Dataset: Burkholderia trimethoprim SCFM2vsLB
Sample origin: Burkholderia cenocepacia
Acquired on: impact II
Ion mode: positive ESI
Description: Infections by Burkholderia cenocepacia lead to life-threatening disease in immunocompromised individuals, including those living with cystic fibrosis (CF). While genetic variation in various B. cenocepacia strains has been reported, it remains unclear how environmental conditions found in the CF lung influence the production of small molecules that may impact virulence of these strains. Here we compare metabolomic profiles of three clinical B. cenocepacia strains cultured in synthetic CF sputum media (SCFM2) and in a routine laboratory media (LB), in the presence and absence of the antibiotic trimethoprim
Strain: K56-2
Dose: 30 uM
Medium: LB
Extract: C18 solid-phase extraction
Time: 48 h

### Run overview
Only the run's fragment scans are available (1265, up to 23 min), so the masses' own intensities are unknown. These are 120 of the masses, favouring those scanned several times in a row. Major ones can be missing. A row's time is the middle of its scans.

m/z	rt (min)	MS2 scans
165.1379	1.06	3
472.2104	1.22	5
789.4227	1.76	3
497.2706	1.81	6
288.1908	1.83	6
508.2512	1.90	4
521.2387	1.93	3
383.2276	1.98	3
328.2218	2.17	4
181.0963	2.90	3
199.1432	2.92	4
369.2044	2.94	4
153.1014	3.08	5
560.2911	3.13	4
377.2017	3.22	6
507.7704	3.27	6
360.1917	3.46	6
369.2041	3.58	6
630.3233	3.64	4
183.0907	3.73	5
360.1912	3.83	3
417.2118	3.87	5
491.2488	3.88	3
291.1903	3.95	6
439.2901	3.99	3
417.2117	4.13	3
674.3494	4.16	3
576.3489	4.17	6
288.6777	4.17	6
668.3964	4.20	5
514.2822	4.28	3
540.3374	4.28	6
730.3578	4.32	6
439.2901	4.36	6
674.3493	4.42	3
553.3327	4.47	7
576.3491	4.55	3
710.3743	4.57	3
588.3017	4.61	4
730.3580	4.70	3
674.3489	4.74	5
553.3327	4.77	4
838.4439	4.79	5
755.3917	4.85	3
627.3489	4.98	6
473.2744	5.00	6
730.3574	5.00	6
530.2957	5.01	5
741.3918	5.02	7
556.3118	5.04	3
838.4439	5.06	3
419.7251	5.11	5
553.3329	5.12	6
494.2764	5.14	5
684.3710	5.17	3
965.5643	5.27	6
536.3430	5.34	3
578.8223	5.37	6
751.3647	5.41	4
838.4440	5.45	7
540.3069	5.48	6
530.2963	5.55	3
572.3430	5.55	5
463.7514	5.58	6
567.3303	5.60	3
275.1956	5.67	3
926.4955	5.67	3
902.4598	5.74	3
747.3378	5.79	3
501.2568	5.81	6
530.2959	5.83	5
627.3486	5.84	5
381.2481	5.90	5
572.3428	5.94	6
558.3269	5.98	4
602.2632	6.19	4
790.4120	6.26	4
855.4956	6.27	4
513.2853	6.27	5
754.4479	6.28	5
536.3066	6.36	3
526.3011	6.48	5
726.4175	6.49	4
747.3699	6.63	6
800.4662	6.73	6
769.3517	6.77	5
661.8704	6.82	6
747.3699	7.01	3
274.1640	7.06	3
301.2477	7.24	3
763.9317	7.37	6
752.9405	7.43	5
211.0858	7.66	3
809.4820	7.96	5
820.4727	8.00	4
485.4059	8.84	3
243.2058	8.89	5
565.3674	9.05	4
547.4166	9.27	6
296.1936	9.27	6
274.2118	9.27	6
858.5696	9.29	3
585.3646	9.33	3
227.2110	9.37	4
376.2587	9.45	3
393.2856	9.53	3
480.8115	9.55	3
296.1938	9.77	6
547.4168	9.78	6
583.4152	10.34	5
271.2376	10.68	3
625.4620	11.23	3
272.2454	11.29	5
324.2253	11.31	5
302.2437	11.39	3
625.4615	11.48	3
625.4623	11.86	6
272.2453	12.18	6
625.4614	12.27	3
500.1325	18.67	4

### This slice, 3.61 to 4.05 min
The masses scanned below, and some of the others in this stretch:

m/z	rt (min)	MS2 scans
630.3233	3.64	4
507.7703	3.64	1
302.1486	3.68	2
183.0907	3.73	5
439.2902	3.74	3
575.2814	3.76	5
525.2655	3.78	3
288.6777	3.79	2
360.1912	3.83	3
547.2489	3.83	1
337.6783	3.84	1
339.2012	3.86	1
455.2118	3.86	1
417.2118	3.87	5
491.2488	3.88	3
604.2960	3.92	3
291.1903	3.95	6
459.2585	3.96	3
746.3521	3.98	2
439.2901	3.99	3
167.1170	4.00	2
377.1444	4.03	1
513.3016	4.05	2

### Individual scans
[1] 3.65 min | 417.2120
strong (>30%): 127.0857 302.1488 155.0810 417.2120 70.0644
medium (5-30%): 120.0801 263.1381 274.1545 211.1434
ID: C21H29N4O5+; most likely C21H28N4O5 as [M+H]+. No structure assigned. Confidence 0.99. Class: Polypeptides.
Peak formulas, by exact mass:
417.2120 precursor
302.1488 C16H20N3O3+ (C5H9NO2 lost)
263.1381 C14H19N2O3+ (C7H10N2O2 lost)
211.1434 C11H19N2O2+
155.0810 C7H11N2O2+
127.0857 C6H11N2O+
120.0801 C8H10N+
70.0644 C4H8N+
Chance of each structure for C21H28N4O5 [M+H]+:
0.21 NCC(=O)N1CCCC1C(=O)NC(Cc1ccccc1)C(=O)N1CCCC1C(=O)O (in silico)
0.79 not listed

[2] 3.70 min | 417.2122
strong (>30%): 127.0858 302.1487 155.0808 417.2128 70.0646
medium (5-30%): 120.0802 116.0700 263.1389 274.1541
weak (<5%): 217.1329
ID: C21H29N4O5+; most likely C21H28N4O5 as [M+H]+. No structure assigned. Confidence 1.00.
Peak formulas, by exact mass:
417.2128 precursor
302.1487 C16H20N3O3+ (C5H9NO2 lost)
274.1541 C15H20N3O2+ (C6H9NO3 lost)
155.0808 C7H11N2O2+
127.0858 C6H11N2O+
120.0802 C8H10N+
116.0700 C5H10NO2+
70.0646 C4H8N+
Chance of each structure for C21H28N4O5 [M+H]+:
0.21 NCC(=O)N1CCCC1C(=O)NC(Cc1ccccc1)C(=O)N1CCCC1C(=O)O (in silico)
0.79 not listed

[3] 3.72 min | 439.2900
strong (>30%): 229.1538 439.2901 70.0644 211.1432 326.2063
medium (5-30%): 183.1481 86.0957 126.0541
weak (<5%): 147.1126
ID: C22H39N4O5+; most likely C22H38N4O5 as [M+H]+. No structure assigned. Confidence 1.00. Class: Polypeptides.
Peak formulas, by exact mass:
439.2901 precursor
229.1538 C11H21N2O3+
211.1432 C11H19N2O2+
183.1481 C10H19N2O+
126.0541 C6H8NO2+
86.0957 C5H12N+
70.0644 C4H8N+
Chance of each structure for C22H38N4O5 [M+H]+:
0.04 CC(C)CC(N)C(=O)N1CCCC1C(=O)N1CCCC1C(=O)NC(CC(C)C)C(=O)O
0.04 CCC(C)C(NC(=O)C1CCCN1C(=O)C1CCCN1C(=O)C(N)CC(C)C)C(=O)O (in silico)
0.03 CCC(C)C(N)C(=O)N1CCCC1C(=O)N1CCCC1C(=O)NC(C(=O)O)C(C)CC (in silico)
0.03 CCC(C)C(N)C(=O)N1CCCC1C(=O)N1CCCC1C(=O)NC(CC(C)C)C(=O)O (in silico)
0.86 not listed

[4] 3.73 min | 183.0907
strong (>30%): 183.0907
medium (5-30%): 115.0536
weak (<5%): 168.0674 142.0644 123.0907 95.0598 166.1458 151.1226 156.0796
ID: [M+H]+ of C12H10N2, probably Harman, Cc1nccc2c1[nH]c1ccccc12. Confidence 0.90. Class: Harmala alkaloids.
Peak formulas, by exact mass:
183.0907 precursor
142.0644 C10H8N+ (C2H3N lost)
115.0536 C9H7+ (C3H4N2 lost)
95.0598 C5H7N2+ (C7H4 lost)
Chance of each structure for C12H10N2 [M+H]+:
0.90 Harman, Cc1nccc2c1[nH]c1ccccc12
0.10 not listed

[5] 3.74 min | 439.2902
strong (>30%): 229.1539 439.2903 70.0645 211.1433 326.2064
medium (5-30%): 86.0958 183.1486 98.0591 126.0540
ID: C22H39N4O5+; most likely C22H38N4O5 as [M+H]+. No structure assigned. Confidence 1.00. Class: Polypeptides.
Peak formulas, by exact mass:
439.2903 precursor
229.1539 C11H21N2O3+
211.1433 C11H19N2O2+
183.1486 C10H19N2O+
126.0540 C6H8NO2+
98.0591 C5H8NO+
86.0958 C5H12N+
70.0645 C4H8N+
Chance of each structure for C22H38N4O5 [M+H]+:
0.04 CC(C)CC(N)C(=O)N1CCCC1C(=O)N1CCCC1C(=O)NC(CC(C)C)C(=O)O
0.04 CCC(C)C(NC(=O)C1CCCN1C(=O)C1CCCN1C(=O)C(N)CC(C)C)C(=O)O (in silico)
0.03 CCC(C)C(N)C(=O)N1CCCC1C(=O)N1CCCC1C(=O)NC(C(=O)O)C(C)CC (in silico)
0.03 CCC(C)C(N)C(=O)N1CCCC1C(=O)N1CCCC1C(=O)NC(CC(C)C)C(=O)O (in silico)
0.86 not listed

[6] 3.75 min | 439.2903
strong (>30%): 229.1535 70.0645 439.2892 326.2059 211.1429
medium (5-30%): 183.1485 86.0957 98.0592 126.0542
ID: C22H39N4O5+; most likely C22H38N4O5 as [M+H]+. No structure assigned. Confidence 1.00. Class: Polypeptides.
Peak formulas, by exact mass:
439.2892 precursor
326.2059 C16H28N3O4+ (C6H11NO lost)
229.1535 C11H21N2O3+
211.1429 C11H19N2O2+
183.1485 C10H19N2O+
126.0542 C6H8NO2+
98.0592 C5H8NO+
86.0957 C5H12N+
70.0645 C4H8N+
Chance of each structure for C22H38N4O5 [M+H]+:
0.04 CC(C)CC(N)C(=O)N1CCCC1C(=O)N1CCCC1C(=O)NC(CC(C)C)C(=O)O
0.04 CCC(C)C(NC(=O)C1CCCN1C(=O)C1CCCN1C(=O)C(N)CC(C)C)C(=O)O (in silico)
0.03 CCC(C)C(N)C(=O)N1CCCC1C(=O)N1CCCC1C(=O)NC(C(=O)O)C(C)CC (in silico)
0.03 CCC(C)C(N)C(=O)N1CCCC1C(=O)N1CCCC1C(=O)NC(CC(C)C)C(=O)O (in silico)
0.86 not listed

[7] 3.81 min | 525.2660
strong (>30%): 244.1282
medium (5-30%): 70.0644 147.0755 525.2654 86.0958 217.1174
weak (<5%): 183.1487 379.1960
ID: C23H37N6O8+; most likely C23H36N6O8 as [M+H]+. No structure assigned. Confidence 0.92. Class: Polypeptides.
Peak formulas, by exact mass:
525.2654 precursor
244.1282 C10H18N3O4+
183.1487 C10H19N2O+
147.0755 C5H11N2O3+
86.0958 C5H12N+
70.0644 C4H8N+
Chance of each structure for C23H36N6O8 [M+H]+:
0.09 CC(C)CC(NC(=O)CNC(=O)C1CCC(=O)N1)C(=O)N1CCCC1C(=O)NC(CCC(N)=O)C(=O)O (in silico)
0.04 CCC(C)C(NC(=O)CNC(=O)C1CCC(=O)N1)C(=O)N1CCCC1C(=O)NC(CCC(N)=O)C(=O)O (in silico)
0.87 not listed

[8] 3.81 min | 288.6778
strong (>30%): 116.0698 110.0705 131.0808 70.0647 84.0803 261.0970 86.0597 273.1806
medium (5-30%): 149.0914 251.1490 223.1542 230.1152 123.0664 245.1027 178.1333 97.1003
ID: Low-mass fragments fit 86.0597 C4H8NO+, 84.0803 C5H10N+, 70.0647 C4H8N+. Often a marker: 84.0803 (lysine or pipecolate immonium), 70.0647 (proline immonium); isomers are possible.

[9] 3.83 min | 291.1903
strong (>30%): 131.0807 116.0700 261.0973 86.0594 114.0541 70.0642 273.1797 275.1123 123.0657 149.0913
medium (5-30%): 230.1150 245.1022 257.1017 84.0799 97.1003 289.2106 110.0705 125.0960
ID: C13H27N2O5+; most likely C13H26N2O5 as [M+H]+. No structure assigned. Confidence 0.78. Class: Carboxylic acids and derivatives.
Peak formulas, by exact mass:
273.1797 C13H25N2O4+ (H2O lost)
149.0913 C5H13N2O3+ (C8H14O2 lost)
131.0807 C5H11N2O2+ (C8H16O3 lost)
125.0960 C8H13O+ (C5H14N2O4 lost)
123.0657 C4H11O4+ (C9H16N2O lost)
116.0700 C5H10NO2+ (C8H17NO3 lost)
114.0541 C5H8NO2+ (C8H19NO3 lost)
97.1003 C7H13+ (C6H14N2O5 lost)
86.0594 C4H8NO+
84.0799 C5H10N+
70.0642 C4H8N+

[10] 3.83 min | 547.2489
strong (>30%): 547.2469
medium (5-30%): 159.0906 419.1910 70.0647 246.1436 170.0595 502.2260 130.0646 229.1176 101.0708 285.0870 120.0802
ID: Appears at about the same time as scan 7, and together they fit one molecule, C23H36N6O8, as [M+H]+ there and [M+Na]+ here. Going by this scan only: C25H35N6O8+; most likely C25H34N6O8 as [M+H]+. No structure assigned. Confidence 0.97. Class: Polypeptides.
Peak formulas, by exact mass:
547.2469 precursor
502.2260 C24H32N5O7+ (CH3NO lost)
246.1436 C10H20N3O4+
170.0595 C11H8NO+
159.0906 C10H11N2+
130.0646 C9H8N+
120.0802 C8H10N+
101.0708 C4H9N2O+
70.0647 C4H8N+
Chance of each structure for C25H34N6O8 [M+H]+:
0.17 CC(C)C(NC(=O)C(CCC(N)=O)NC(=O)C(CC(=O)O)NC(=O)C(N)Cc1c[nH]c2ccccc12)C(=O)O (in silico)
0.83 not listed

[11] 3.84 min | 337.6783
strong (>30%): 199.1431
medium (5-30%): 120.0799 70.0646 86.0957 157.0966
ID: Low-mass fragments fit 86.0957 C5H12N+, 70.0646 C4H8N+. Often a marker: 70.0646 (proline immonium); isomers are possible.

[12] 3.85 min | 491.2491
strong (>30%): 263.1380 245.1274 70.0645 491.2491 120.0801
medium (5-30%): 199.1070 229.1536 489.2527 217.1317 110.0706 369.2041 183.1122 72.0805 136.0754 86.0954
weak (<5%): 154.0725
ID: C24H35N4O7+; most likely C24H34N4O7 as [M+H]+. No structure assigned. Confidence 0.91.
Peak formulas, by exact mass:
491.2491 precursor
263.1380 C14H19N2O3+
245.1274 C14H17N2O2+
229.1536 C11H21N2O3+
217.1317 C13H17N2O+
199.1070 C9H15N2O3+
183.1122 C9H15N2O2+
136.0754 C8H10NO+
120.0801 C8H10N+
110.0706 C5H8N3+
86.0954 C5H12N+
72.0805 C4H10N+
70.0645 C4H8N+
Chance of each structure for C24H34N4O7 [M+H]+:
0.08 CC(C)C(NC(=O)C(CCC(=O)O)NC(=O)C1CCCN1C(=O)C(N)Cc1ccccc1)C(=O)O (in silico)
0.05 CC(C)C(N)C(=O)NC(CCC(=O)O)C(=O)N1CCCC1C(=O)NC(Cc1ccccc1)C(=O)O (in silico)
0.87 not listed

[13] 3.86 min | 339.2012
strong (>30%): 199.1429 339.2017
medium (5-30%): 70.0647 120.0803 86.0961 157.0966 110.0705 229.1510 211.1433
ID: Ranked ion formulas (unconfirmed): C16H27N4O4+ 0.12. Low-mass fragments fit 86.0961 C5H12N+, 70.0647 C4H8N+. Often a marker: 70.0647 (proline immonium); isomers are possible.

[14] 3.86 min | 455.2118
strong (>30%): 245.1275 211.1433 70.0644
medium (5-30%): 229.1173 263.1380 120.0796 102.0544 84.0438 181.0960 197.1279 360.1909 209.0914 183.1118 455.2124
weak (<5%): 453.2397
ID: Ranked ion formulas (unconfirmed): C24H31N4O3S+ 0.12. Low-mass fragments fit 102.0544 C4H8NO2+, 70.0644 C4H8N+. Often a marker: 70.0644 (proline immonium); isomers are possible.

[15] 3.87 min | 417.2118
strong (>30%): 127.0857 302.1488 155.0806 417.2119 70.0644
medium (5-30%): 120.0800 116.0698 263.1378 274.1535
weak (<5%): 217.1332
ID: C21H29N4O5+; most likely C21H28N4O5 as [M+H]+. No structure assigned. Confidence 1.00.
Peak formulas, by exact mass:
417.2119 precursor
302.1488 C16H20N3O3+ (C5H9NO2 lost)
274.1535 C15H20N3O2+ (C6H9NO3 lost)
263.1378 C14H19N2O3+ (C7H10N2O2 lost)
155.0806 C7H11N2O2+
127.0857 C6H11N2O+
120.0800 C8H10N+
116.0698 C5H10NO2+
70.0644 C4H8N+
Chance of each structure for C21H28N4O5 [M+H]+:
0.21 NCC(=O)N1CCCC1C(=O)NC(Cc1ccccc1)C(=O)N1CCCC1C(=O)O (in silico)
0.79 not listed

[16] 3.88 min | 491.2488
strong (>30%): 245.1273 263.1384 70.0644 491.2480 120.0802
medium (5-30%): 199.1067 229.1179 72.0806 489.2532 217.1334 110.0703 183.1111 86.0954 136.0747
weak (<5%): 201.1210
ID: C24H35N4O7+; most likely C24H34N4O7 as [M+H]+. No structure assigned. Confidence 0.92.
Peak formulas, by exact mass:
491.2480 precursor
263.1384 C14H19N2O3+
245.1273 C14H17N2O2+
229.1179 C10H17N2O4+
217.1334 C13H17N2O+
201.1210 C9H17N2O3+
199.1067 C9H15N2O3+
183.1111 C9H15N2O2+
136.0747 C8H10NO+
120.0802 C8H10N+
110.0703 C5H8N3+
86.0954 C5H12N+
72.0806 C4H10N+
70.0644 C4H8N+
Chance of each structure for C24H34N4O7 [M+H]+:
0.08 CC(C)C(NC(=O)C(CCC(=O)O)NC(=O)C1CCCN1C(=O)C(N)Cc1ccccc1)C(=O)O (in silico)
0.05 CC(C)C(N)C(=O)NC(CCC(=O)O)C(=O)N1CCCC1C(=O)NC(Cc1ccccc1)C(=O)O (in silico)
0.87 not listed

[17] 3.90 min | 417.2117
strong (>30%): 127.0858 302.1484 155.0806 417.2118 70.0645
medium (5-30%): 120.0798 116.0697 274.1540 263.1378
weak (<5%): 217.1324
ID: C21H29N4O5+; most likely C21H28N4O5 as [M+H]+. No structure assigned. Confidence 1.00.
Peak formulas, by exact mass:
417.2118 precursor
302.1484 C16H20N3O3+ (C5H9NO2 lost)
274.1540 C15H20N3O2+ (C6H9NO3 lost)
263.1378 C14H19N2O3+ (C7H10N2O2 lost)
155.0806 C7H11N2O2+
127.0858 C6H11N2O+
120.0798 C8H10N+
116.0697 C5H10NO2+
70.0645 C4H8N+
Chance of each structure for C21H28N4O5 [M+H]+:
0.21 NCC(=O)N1CCCC1C(=O)NC(Cc1ccccc1)C(=O)N1CCCC1C(=O)O (in silico)
0.79 not listed

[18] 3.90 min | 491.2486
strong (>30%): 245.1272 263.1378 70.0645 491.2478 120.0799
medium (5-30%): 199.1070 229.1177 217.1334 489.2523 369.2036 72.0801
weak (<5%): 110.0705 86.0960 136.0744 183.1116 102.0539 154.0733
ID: C24H35N4O7+; most likely C24H34N4O7 as [M+H]+. No structure assigned. Confidence 0.92.
Peak formulas, by exact mass:
491.2478 precursor
263.1378 C14H19N2O3+
245.1272 C14H17N2O2+
229.1177 C10H17N2O4+
217.1334 C13H17N2O+
199.1070 C9H15N2O3+
183.1116 C9H15N2O2+
136.0744 C8H10NO+
120.0799 C8H10N+
110.0705 C5H8N3+
102.0539 C4H8NO2+
86.0960 C5H12N+
72.0801 C4H10N+
70.0645 C4H8N+
Chance of each structure for C24H34N4O7 [M+H]+:
0.08 CC(C)C(NC(=O)C(CCC(=O)O)NC(=O)C1CCCN1C(=O)C(N)Cc1ccccc1)C(=O)O (in silico)
0.05 CC(C)C(N)C(=O)NC(CCC(=O)O)C(=O)N1CCCC1C(=O)NC(Cc1ccccc1)C(=O)O (in silico)
0.87 not listed

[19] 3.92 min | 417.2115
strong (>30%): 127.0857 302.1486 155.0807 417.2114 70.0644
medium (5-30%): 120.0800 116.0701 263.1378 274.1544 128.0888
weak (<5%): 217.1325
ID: C21H29N4O5+; most likely C21H28N4O5 as [M+H]+. No structure assigned. Confidence 1.00. Class: Polypeptides.
Peak formulas, by exact mass:
417.2114 precursor
302.1486 C16H20N3O3+ (C5H9NO2 lost)
274.1544 C15H20N3O2+ (C6H9NO3 lost)
263.1378 C14H19N2O3+ (C7H10N2O2 lost)
217.1325 C13H17N2O+
155.0807 C7H11N2O2+
127.0857 C6H11N2O+
120.0800 C8H10N+
116.0701 C5H10NO2+
70.0644 C4H8N+
Chance of each structure for C21H28N4O5 [M+H]+:
0.21 NCC(=O)N1CCCC1C(=O)NC(Cc1ccccc1)C(=O)N1CCCC1C(=O)O (in silico)
0.79 not listed

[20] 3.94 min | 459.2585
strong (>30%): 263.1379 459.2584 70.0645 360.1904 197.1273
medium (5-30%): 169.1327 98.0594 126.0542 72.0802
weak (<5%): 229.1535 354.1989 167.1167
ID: C24H35N4O5+; most likely C24H34N4O5 as [M+H]+. No structure assigned. Confidence 0.99. Class: Polypeptides.
Peak formulas, by exact mass:
459.2584 precursor
360.1904 C19H26N3O4+ (C5H9NO lost)
263.1379 C14H19N2O3+ (C10H16N2O2 lost)
229.1535 C11H21N2O3+
197.1273 C10H17N2O2+
169.1327 C9H17N2O+
126.0542 C6H8NO2+
98.0594 C5H8NO+
72.0802 C4H10N+
70.0645 C4H8N+
Chance of each structure for C24H34N4O5 [M+H]+:
0.22 CC(C)C(N)C(=O)N1CCCC1C(=O)N1CCCC1C(=O)NC(Cc1ccccc1)C(=O)O (in silico)
0.78 not listed

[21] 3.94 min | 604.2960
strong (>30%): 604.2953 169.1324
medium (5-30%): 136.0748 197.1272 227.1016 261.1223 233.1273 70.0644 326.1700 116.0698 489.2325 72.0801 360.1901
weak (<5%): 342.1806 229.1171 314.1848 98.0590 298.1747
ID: Likely beta-casochemotide-1, CC(C)C(NC(=O)C1CCCN1C(=O)C(N)Cc1ccc(O)cc1)C(=O)NC(CCC(=O)O)C(=O)N1CCCC1C(=O)O or a close isomer (C29H41N5O9, [M+H]+). Confidence 0.77.
Peak formulas, by exact mass:
604.2953 precursor
489.2325 C24H33N4O7+ (C5H9NO2 lost)
342.1806 C19H24N3O3+
314.1848 C18H24N3O2+
261.1223 C14H17N2O3+
233.1273 C13H17N2O2+
229.1171 C10H17N2O4+
227.1016 C10H15N2O4+
197.1272 C10H17N2O2+
169.1324 C9H17N2O+
136.0748 C8H10NO+
116.0698 C5H10NO2+
98.0590 C5H8NO+
72.0801 C4H10N+
70.0644 C4H8N+

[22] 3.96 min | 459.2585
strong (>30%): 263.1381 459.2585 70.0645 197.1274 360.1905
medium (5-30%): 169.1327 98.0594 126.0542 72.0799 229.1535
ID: C24H35N4O5+; most likely C24H34N4O5 as [M+H]+. No structure assigned. Confidence 0.99.
Peak formulas, by exact mass:
459.2585 precursor
360.1905 C19H26N3O4+ (C5H9NO lost)
263.1381 C14H19N2O3+ (C10H16N2O2 lost)
229.1535 C11H21N2O3+
197.1274 C10H17N2O2+
169.1327 C9H17N2O+
126.0542 C6H8NO2+
98.0594 C5H8NO+
72.0799 C4H10N+
70.0645 C4H8N+
Chance of each structure for C24H34N4O5 [M+H]+:
0.22 CC(C)C(N)C(=O)N1CCCC1C(=O)N1CCCC1C(=O)NC(Cc1ccccc1)C(=O)O (in silico)
0.78 not listed

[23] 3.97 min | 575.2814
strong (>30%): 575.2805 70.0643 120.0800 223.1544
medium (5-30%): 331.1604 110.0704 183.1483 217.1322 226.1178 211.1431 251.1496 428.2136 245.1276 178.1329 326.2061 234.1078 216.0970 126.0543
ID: Likely NC(=O)CCC(NC(=O)C1CCCN1C(=O)C1CCCN1C(=O)C(N)Cc1ccccc1)C(=O)NC(CO)C(=O)O or a close isomer (C27H38N6O8, [M+H]+). Confidence 0.74. Class: Polypeptides.
Peak formulas, by exact mass:
575.2805 precursor
245.1276 C14H17N2O2+
234.1078 C8H16N3O5+
226.1178 C10H16N3O3+
217.1322 C13H17N2O+
216.0970 C8H14N3O4+
211.1431 C11H19N2O2+
183.1483 C10H19N2O+
178.1329 C10H16N3+
126.0543 C6H8NO2+
120.0800 C8H10N+
110.0704 C5H8N3+
70.0643 C4H8N+

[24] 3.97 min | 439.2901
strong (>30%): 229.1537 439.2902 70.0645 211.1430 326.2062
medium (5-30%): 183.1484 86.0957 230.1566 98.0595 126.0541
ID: C22H39N4O5+; most likely C22H38N4O5 as [M+H]+. No structure assigned. Confidence 1.00.
Peak formulas, by exact mass:
439.2902 precursor
229.1537 C11H21N2O3+
211.1430 C11H19N2O2+
183.1484 C10H19N2O+
126.0541 C6H8NO2+
98.0595 C5H8NO+
86.0957 C5H12N+
70.0645 C4H8N+
Chance of each structure for C22H38N4O5 [M+H]+:
0.04 CC(C)CC(N)C(=O)N1CCCC1C(=O)N1CCCC1C(=O)NC(CC(C)C)C(=O)O
0.04 CCC(C)C(NC(=O)C1CCCN1C(=O)C1CCCN1C(=O)C(N)CC(C)C)C(=O)O (in silico)
0.03 CCC(C)C(N)C(=O)N1CCCC1C(=O)N1CCCC1C(=O)NC(C(=O)O)C(C)CC (in silico)
0.03 CCC(C)C(N)C(=O)N1CCCC1C(=O)N1CCCC1C(=O)NC(CC(C)C)C(=O)O (in silico)
0.86 not listed

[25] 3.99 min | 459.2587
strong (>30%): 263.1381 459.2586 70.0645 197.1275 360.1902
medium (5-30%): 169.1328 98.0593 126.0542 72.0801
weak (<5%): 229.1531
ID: C24H35N4O5+; most likely C24H34N4O5 as [M+H]+. No structure assigned. Confidence 0.99. Class: Polypeptides.
Peak formulas, by exact mass:
459.2586 precursor
360.1902 C19H26N3O4+ (C5H9NO lost)
263.1381 C14H19N2O3+ (C10H16N2O2 lost)
229.1531 C11H21N2O3+
197.1275 C10H17N2O2+
169.1328 C9H17N2O+
126.0542 C6H8NO2+
98.0593 C5H8NO+
72.0801 C4H10N+
70.0645 C4H8N+
Chance of each structure for C24H34N4O5 [M+H]+:
0.22 CC(C)C(N)C(=O)N1CCCC1C(=O)N1CCCC1C(=O)NC(Cc1ccccc1)C(=O)O (in silico)
0.78 not listed

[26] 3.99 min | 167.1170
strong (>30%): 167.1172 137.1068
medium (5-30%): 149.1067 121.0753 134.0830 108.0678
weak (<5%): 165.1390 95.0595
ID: C9H15N2O+; most likely C9H14N2O as [M+H]+. No structure assigned. Confidence 0.85.
Peak formulas, by exact mass:
167.1172 precursor
149.1067 C9H13N2+ (H2O lost)
137.1068 C8H13N2+ (CH2O lost)
121.0753 C7H9N2+ (C2H6O lost)
95.0595 C5H7N2+ (C4H8O lost)

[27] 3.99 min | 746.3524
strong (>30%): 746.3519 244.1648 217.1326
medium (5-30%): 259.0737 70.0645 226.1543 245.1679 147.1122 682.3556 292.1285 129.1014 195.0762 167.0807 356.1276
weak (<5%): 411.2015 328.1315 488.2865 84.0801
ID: C35H52N7O9S+; most likely C35H51N7O9S as [M+H]+. No structure assigned. Confidence 0.88. Class: Polypeptides.
Peak formulas, by exact mass:
746.3519 precursor
244.1648 C11H22N3O3+
226.1543 C11H20N3O2+
217.1326 C13H17N2O+
195.0762 C9H11N2O3+
167.0807 C8H11N2O2+
147.1122 C6H15N2O2+
129.1014 C6H13N2O+
70.0645 C4H8N+
Chance of each structure for C35H51N7O9S [M+H]+:
0.20 CS(=O)CCC(NC(=O)C1CCC(=O)N1)C(=O)N1CCCC1C(=O)NC(Cc1ccccc1)C(=O)N1CCCC1C(=O)NC(CCCCN)C(=O)O (in silico)
0.80 not listed

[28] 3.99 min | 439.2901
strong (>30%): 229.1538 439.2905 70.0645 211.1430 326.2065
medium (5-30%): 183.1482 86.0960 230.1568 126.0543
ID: C22H39N4O5+; most likely C22H38N4O5 as [M+H]+. No structure assigned. Confidence 0.99. Class: Polypeptides.
Peak formulas, by exact mass:
439.2905 precursor
229.1538 C11H21N2O3+
211.1430 C11H19N2O2+
183.1482 C10H19N2O+
126.0543 C6H8NO2+
86.0960 C5H12N+
70.0645 C4H8N+
Chance of each structure for C22H38N4O5 [M+H]+:
0.04 CC(C)CC(N)C(=O)N1CCCC1C(=O)N1CCCC1C(=O)NC(CC(C)C)C(=O)O
0.04 CCC(C)C(NC(=O)C1CCCN1C(=O)C1CCCN1C(=O)C(N)CC(C)C)C(=O)O (in silico)
0.03 CCC(C)C(N)C(=O)N1CCCC1C(=O)N1CCCC1C(=O)NC(C(=O)O)C(C)CC (in silico)
0.03 CCC(C)C(N)C(=O)N1CCCC1C(=O)N1CCCC1C(=O)NC(CC(C)C)C(=O)O (in silico)
0.86 not listed

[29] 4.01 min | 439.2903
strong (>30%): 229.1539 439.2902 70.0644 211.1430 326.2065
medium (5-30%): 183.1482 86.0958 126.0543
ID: C22H39N4O5+; most likely C22H38N4O5 as [M+H]+. No structure assigned. Confidence 0.99. Class: Polypeptides.
Peak formulas, by exact mass:
439.2902 precursor
229.1539 C11H21N2O3+
211.1430 C11H19N2O2+
183.1482 C10H19N2O+
126.0543 C6H8NO2+
86.0958 C5H12N+
70.0644 C4H8N+
Chance of each structure for C22H38N4O5 [M+H]+:
0.04 CC(C)CC(N)C(=O)N1CCCC1C(=O)N1CCCC1C(=O)NC(CC(C)C)C(=O)O
0.04 CCC(C)C(NC(=O)C1CCCN1C(=O)C1CCCN1C(=O)C(N)CC(C)C)C(=O)O (in silico)
0.03 CCC(C)C(N)C(=O)N1CCCC1C(=O)N1CCCC1C(=O)NC(C(=O)O)C(C)CC (in silico)
0.03 CCC(C)C(N)C(=O)N1CCCC1C(=O)N1CCCC1C(=O)NC(CC(C)C)C(=O)O (in silico)
0.86 not listed

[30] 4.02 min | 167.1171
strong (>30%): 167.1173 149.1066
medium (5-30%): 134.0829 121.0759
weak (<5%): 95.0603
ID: C9H15N2O+; most likely C9H14N2O as [M+H]+. No structure assigned. Confidence 0.95.
Peak formulas, by exact mass:
167.1173 precursor
149.1066 C9H13N2+ (H2O lost)
121.0759 C7H9N2+ (C2H6O lost)
95.0603 C5H7N2+ (C4H8O lost)
Chance of each structure for C9H14N2O [M+H]+:
0.10 CCCc1ncc(CO)nc1C (in silico)
0.90 not listed

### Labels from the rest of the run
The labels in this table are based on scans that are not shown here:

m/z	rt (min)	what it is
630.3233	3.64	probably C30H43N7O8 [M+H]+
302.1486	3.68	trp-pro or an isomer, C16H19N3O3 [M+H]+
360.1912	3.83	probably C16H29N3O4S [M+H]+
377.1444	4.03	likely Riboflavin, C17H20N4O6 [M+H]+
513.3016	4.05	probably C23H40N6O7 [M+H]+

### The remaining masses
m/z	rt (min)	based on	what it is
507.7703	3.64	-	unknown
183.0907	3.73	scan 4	likely Harman, C12H10N2 [M+H]+
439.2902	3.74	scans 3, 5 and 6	probably C22H38N4O5 [M+H]+
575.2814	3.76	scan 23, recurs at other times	likely NC(=O)CCC(NC(=O)C1CCCN1C(=O)C1CCCN1C(=O)C(N)Cc1ccccc1)C(=O)NC(CO)C(=O)O or an isomer, C27H38N6O8 [M+H]+ (perhaps background, or a peak's tail)
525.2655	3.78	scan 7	probably C23H36N6O8 [M+H]+
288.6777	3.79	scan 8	unknown
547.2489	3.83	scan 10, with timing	probably C25H34N6O8 [M+H]+, though it may just be [M+Na]+ of the molecule that gives 525.2655 (C23H36N6O8)
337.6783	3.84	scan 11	unknown
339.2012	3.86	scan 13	unknown
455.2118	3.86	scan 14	unknown
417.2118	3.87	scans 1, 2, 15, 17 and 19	probably C21H28N4O5 [M+H]+
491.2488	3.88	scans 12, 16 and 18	probably C24H34N4O7 [M+H]+
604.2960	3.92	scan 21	likely beta-casochemotide-1 or an isomer, C29H41N5O9 [M+H]+
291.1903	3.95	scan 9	probably C13H26N2O5 [M+H]+
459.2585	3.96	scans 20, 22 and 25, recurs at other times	probably C24H34N4O5 [M+H]+ (perhaps background, or a peak's tail)
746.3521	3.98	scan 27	probably C35H51N7O9S [M+H]+
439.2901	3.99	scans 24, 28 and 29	probably C22H38N4O5 [M+H]+
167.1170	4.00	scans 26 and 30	probably C9H14N2O [M+H]+